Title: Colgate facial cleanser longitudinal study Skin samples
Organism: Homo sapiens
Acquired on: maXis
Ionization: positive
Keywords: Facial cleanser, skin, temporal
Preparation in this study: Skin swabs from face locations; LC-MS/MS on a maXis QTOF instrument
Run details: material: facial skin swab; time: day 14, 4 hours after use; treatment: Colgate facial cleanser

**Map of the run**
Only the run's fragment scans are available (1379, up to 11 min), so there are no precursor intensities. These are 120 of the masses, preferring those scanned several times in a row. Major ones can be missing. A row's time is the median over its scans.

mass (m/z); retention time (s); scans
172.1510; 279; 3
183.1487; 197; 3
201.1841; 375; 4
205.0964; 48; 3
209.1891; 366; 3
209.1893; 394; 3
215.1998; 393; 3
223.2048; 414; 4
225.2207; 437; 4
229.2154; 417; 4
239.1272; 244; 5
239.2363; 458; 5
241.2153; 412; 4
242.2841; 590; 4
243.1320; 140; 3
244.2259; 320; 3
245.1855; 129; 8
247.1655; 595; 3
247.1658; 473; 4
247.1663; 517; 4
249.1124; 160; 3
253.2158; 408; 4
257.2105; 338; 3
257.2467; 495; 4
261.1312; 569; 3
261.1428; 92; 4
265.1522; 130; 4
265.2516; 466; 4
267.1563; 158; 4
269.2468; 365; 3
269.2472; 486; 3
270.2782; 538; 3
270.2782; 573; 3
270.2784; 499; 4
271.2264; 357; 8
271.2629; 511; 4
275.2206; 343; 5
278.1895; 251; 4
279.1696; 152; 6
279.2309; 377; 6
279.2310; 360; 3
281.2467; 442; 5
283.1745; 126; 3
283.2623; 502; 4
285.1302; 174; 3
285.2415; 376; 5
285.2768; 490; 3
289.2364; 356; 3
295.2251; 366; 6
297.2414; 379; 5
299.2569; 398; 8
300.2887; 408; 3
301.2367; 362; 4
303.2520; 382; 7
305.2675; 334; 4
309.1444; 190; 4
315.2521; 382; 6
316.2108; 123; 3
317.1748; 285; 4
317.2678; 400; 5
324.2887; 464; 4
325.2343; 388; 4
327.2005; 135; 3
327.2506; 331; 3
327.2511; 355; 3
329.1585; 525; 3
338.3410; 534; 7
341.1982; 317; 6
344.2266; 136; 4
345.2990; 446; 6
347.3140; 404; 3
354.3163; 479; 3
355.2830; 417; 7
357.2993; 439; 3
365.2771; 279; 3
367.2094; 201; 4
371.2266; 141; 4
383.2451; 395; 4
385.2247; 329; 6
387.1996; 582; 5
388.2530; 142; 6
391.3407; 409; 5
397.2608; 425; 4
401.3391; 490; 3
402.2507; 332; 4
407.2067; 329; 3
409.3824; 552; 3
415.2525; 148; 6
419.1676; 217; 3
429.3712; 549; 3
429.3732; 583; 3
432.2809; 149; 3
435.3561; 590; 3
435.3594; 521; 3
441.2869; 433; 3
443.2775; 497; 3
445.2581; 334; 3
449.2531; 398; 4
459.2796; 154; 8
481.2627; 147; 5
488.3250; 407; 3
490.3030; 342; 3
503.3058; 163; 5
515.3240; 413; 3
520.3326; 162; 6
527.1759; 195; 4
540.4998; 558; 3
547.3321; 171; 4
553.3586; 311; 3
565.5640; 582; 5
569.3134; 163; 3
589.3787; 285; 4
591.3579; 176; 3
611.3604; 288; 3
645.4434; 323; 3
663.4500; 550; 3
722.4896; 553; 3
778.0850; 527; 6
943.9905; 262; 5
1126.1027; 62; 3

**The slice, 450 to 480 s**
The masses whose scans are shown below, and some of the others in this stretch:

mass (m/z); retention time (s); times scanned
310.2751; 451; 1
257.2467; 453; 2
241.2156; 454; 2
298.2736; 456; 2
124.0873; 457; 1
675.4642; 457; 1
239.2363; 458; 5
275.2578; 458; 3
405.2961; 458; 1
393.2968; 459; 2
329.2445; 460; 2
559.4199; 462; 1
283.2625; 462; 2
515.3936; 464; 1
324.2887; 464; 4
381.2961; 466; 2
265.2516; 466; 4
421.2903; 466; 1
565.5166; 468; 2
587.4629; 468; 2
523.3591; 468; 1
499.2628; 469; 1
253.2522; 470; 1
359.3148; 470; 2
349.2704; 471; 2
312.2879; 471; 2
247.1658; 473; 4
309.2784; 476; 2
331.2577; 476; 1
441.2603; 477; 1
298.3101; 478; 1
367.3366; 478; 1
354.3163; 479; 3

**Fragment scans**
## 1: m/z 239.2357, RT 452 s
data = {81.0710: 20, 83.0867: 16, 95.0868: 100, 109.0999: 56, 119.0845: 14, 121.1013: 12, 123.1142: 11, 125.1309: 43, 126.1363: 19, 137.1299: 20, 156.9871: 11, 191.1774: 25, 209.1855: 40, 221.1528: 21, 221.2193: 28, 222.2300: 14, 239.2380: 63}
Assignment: Ion formula C16H31O+; adduct and structure open. A better scan would help confirm this.

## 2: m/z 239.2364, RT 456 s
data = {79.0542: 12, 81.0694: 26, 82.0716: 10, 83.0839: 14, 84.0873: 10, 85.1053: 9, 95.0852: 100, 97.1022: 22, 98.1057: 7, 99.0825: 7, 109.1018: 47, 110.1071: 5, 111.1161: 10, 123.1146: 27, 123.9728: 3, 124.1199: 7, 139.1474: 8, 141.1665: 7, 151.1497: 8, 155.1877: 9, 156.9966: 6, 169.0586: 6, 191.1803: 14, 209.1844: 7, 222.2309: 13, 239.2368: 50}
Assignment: Ion formula C16H31O+; adduct and structure open.
Assigned peaks: m/z 79.0542 C6H7+; m/z 81.0694 C6H9+; m/z 95.0852 C7H11+; m/z 97.1022 C7H13+; m/z 109.1018 C8H13+; m/z 111.1161 C8H15+; m/z 139.1474 C10H19+; m/z 191.1803 C14H23+; m/z 239.2368 C16H31O+ precursor

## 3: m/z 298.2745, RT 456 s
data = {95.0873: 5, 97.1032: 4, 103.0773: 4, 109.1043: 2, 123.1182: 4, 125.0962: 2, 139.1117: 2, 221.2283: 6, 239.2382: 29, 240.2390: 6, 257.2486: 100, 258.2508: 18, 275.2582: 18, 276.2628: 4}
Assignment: Ion formula C18H36NO2+; adduct and structure open. A better scan would help confirm this.
Assigned peaks: m/z 239.2382 C16H31O+ (C2H5NO lost); m/z 257.2486 C16H33O2+ (C2H3N lost)

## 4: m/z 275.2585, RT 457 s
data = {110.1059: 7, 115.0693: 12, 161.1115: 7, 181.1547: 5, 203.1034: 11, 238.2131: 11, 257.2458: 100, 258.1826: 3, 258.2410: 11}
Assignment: Tentative composition C16H35O3+. A better scan would help confirm this.
Assigned peaks: m/z 257.2458 C16H33O2+ (H2O lost)

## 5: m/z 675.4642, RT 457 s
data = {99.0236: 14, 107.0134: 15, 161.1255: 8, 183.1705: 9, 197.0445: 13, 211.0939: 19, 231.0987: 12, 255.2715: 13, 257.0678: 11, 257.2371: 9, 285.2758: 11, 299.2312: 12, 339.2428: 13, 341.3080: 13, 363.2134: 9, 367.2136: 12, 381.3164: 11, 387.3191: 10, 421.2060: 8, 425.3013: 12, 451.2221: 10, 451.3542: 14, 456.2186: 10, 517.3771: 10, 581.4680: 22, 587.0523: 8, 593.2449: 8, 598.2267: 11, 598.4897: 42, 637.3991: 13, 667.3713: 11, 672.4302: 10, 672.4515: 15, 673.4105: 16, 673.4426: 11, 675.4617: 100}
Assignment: Tentative composition C34H68NaO11+. This ion alone may not settle the call.

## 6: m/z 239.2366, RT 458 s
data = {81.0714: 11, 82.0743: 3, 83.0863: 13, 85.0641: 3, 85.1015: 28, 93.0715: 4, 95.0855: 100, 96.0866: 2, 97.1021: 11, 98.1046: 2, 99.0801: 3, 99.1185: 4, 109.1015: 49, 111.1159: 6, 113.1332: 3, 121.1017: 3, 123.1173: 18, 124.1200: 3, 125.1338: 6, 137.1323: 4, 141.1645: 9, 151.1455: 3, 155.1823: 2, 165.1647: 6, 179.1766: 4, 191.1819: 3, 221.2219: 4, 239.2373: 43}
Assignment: Ion formula C16H31O+; adduct and structure open.
Assigned peaks: m/z 83.0863 C6H11+; m/z 85.1015 C6H13+; m/z 95.0855 C7H11+; m/z 97.1021 C7H13+; m/z 109.1015 C8H13+; m/z 111.1159 C8H15+; m/z 123.1173 C9H15+; m/z 141.1645 C10H21+ (C6H10O lost); m/z 165.1647 C12H21+ (C4H10O lost); m/z 239.2373 C16H31O+ precursor

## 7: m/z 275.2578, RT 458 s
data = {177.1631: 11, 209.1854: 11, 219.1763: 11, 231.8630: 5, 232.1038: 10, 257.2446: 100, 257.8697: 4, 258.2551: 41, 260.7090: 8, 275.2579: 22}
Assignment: Tentative composition C16H35O3+. A better scan would help confirm this.

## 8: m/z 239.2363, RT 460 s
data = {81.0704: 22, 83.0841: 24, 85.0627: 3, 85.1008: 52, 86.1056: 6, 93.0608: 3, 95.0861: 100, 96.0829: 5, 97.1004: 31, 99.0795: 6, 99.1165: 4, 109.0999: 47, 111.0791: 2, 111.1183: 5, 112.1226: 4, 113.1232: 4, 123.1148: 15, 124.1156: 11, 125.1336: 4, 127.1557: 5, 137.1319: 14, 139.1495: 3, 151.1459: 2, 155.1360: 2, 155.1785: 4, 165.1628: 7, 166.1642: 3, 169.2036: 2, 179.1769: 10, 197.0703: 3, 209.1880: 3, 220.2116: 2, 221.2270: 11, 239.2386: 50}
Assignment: Ion formula C16H31O+; adduct and structure open.
Assigned peaks: m/z 81.0704 C6H9+; m/z 83.0841 C6H11+; m/z 85.1008 C6H13+; m/z 95.0861 C7H11+; m/z 97.1004 C7H13+; m/z 99.0795 C6H11O+; m/z 99.1165 C7H15+; m/z 109.0999 C8H13+; m/z 137.1319 C10H17+; m/z 165.1628 C12H21+ (C4H10O lost); m/z 221.2270 C16H29+ (H2O lost); m/z 239.2386 C16H31O+ precursor

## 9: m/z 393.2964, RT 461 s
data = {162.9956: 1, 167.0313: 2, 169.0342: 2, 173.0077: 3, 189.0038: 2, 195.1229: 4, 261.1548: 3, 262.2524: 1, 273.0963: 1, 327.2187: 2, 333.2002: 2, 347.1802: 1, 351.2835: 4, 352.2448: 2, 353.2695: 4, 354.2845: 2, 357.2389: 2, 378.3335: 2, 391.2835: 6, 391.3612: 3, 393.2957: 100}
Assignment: Tentative composition C24H41O4+. A better scan would help confirm this.

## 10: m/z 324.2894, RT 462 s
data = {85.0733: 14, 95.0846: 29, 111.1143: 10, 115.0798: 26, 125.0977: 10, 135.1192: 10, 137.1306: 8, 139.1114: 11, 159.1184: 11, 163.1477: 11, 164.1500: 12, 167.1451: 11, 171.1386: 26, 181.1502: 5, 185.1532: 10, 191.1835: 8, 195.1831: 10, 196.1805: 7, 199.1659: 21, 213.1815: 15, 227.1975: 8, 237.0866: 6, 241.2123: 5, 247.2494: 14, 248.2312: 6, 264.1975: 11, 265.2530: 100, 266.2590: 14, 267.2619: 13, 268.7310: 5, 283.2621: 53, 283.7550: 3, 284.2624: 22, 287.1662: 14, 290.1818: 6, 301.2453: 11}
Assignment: Ion formula C20H38NO2+; adduct and structure open.
Assigned peaks: m/z 95.0846 C7H11+; m/z 139.1114 C9H15O+; m/z 163.1477 C12H19+; m/z 171.1386 C10H19O2+; m/z 185.1532 C11H21O2+; m/z 265.2530 C18H33O+ (C2H5NO lost); m/z 283.2621 C18H35O2+ (C2H3N lost)

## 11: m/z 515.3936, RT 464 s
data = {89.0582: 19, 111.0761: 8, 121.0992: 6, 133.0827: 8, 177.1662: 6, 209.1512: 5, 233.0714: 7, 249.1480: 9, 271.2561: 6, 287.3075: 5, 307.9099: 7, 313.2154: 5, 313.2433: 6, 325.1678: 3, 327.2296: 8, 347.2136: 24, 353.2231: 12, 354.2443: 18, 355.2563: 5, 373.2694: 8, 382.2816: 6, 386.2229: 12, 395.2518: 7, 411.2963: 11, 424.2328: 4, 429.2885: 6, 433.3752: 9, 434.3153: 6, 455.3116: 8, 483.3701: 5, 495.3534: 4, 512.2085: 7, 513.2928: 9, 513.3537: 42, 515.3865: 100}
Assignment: Tentative composition C27H56NaO7+. This ion alone may not settle the call.

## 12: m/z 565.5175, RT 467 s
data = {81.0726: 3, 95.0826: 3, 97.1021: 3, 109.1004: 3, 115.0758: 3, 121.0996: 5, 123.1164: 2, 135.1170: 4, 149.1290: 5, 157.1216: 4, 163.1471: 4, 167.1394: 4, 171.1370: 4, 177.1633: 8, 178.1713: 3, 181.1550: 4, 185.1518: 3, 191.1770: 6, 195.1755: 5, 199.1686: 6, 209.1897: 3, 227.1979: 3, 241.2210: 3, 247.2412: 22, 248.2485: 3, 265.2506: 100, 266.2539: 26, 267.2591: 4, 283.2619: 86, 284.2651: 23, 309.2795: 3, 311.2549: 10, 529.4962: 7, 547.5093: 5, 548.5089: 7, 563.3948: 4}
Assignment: Ion formula C36H69O4+; adduct and structure open.
Assigned peaks: m/z 171.1370 C10H19O2+; m/z 177.1633 C13H21+; m/z 195.1755 C13H23O+; m/z 199.1686 C12H23O2+; m/z 247.2412 C18H31+; m/z 265.2506 C18H33O+; m/z 283.2619 C18H35O2+; m/z 529.4962 C36H65O2+ (2 H2O lost); m/z 547.5093 C36H67O3+ (H2O lost)

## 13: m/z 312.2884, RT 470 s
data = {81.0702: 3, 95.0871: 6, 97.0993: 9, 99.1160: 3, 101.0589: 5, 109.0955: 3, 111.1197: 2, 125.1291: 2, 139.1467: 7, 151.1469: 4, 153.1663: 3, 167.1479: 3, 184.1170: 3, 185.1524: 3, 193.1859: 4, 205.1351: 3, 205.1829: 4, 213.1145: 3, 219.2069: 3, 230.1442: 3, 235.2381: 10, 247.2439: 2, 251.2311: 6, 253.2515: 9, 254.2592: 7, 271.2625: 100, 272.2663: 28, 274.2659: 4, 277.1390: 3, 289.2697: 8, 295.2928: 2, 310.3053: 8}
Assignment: Ion formula C19H38NO2+; adduct and structure open. A better scan would help confirm this.
Assigned peaks: m/z 101.0589 C5H9O2+; m/z 139.1467 C10H19+; m/z 253.2515 C17H33O+ (C2H5NO lost); m/z 271.2625 C17H35O2+ (C2H3N lost)

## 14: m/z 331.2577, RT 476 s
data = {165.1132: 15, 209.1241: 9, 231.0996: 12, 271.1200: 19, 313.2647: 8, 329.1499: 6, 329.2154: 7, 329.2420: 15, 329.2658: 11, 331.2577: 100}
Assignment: Ion formula C20H36NaO2+; adduct and structure open. This ion alone may not settle the call.

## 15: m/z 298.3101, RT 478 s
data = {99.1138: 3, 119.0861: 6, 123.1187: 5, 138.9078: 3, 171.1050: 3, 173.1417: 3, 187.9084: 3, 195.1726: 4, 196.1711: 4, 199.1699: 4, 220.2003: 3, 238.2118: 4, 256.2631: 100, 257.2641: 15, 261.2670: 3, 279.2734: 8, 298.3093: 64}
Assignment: C19H40NO+; most likely C19H39NO as [M+H]+. No structure assigned. A better scan would help confirm this.
Assigned peaks: m/z 256.2631 C16H34NO+ (C3H6 lost); m/z 298.3093 C19H40NO+ precursor

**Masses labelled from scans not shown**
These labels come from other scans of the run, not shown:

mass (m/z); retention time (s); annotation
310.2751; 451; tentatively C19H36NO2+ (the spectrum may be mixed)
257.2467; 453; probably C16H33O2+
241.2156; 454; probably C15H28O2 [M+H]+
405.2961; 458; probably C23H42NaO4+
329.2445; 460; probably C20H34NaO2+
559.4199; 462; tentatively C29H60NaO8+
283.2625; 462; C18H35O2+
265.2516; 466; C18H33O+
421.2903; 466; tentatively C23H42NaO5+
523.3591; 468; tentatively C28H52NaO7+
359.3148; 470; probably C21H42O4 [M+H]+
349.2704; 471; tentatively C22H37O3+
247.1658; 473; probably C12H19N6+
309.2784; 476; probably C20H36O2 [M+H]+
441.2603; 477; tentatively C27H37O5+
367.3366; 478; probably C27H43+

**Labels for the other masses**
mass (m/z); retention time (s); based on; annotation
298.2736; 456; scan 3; probably C18H36NO2+
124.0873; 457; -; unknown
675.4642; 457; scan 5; tentatively C34H68NaO11+
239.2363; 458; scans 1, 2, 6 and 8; probably C16H31O+
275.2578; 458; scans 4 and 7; tentatively C16H35O3+
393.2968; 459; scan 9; tentatively C24H41O4+
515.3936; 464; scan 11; tentatively C27H56NaO7+
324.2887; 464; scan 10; C20H38NO2+
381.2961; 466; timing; probably [M+Na]+ of the molecule that gives 359.3148 (C21H42O4)
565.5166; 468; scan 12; C36H69O4+
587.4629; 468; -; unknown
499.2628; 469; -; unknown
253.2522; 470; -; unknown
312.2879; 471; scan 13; probably C19H38NO2+
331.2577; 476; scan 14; probably C20H36NaO2+
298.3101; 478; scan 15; probably C19H39NO [M+H]+
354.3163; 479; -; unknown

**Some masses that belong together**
- At 470 s, 2 masses probably come from one molecule, C21H42O4: 359.3148 [M+H]+ and 381.2961 [M+Na]+.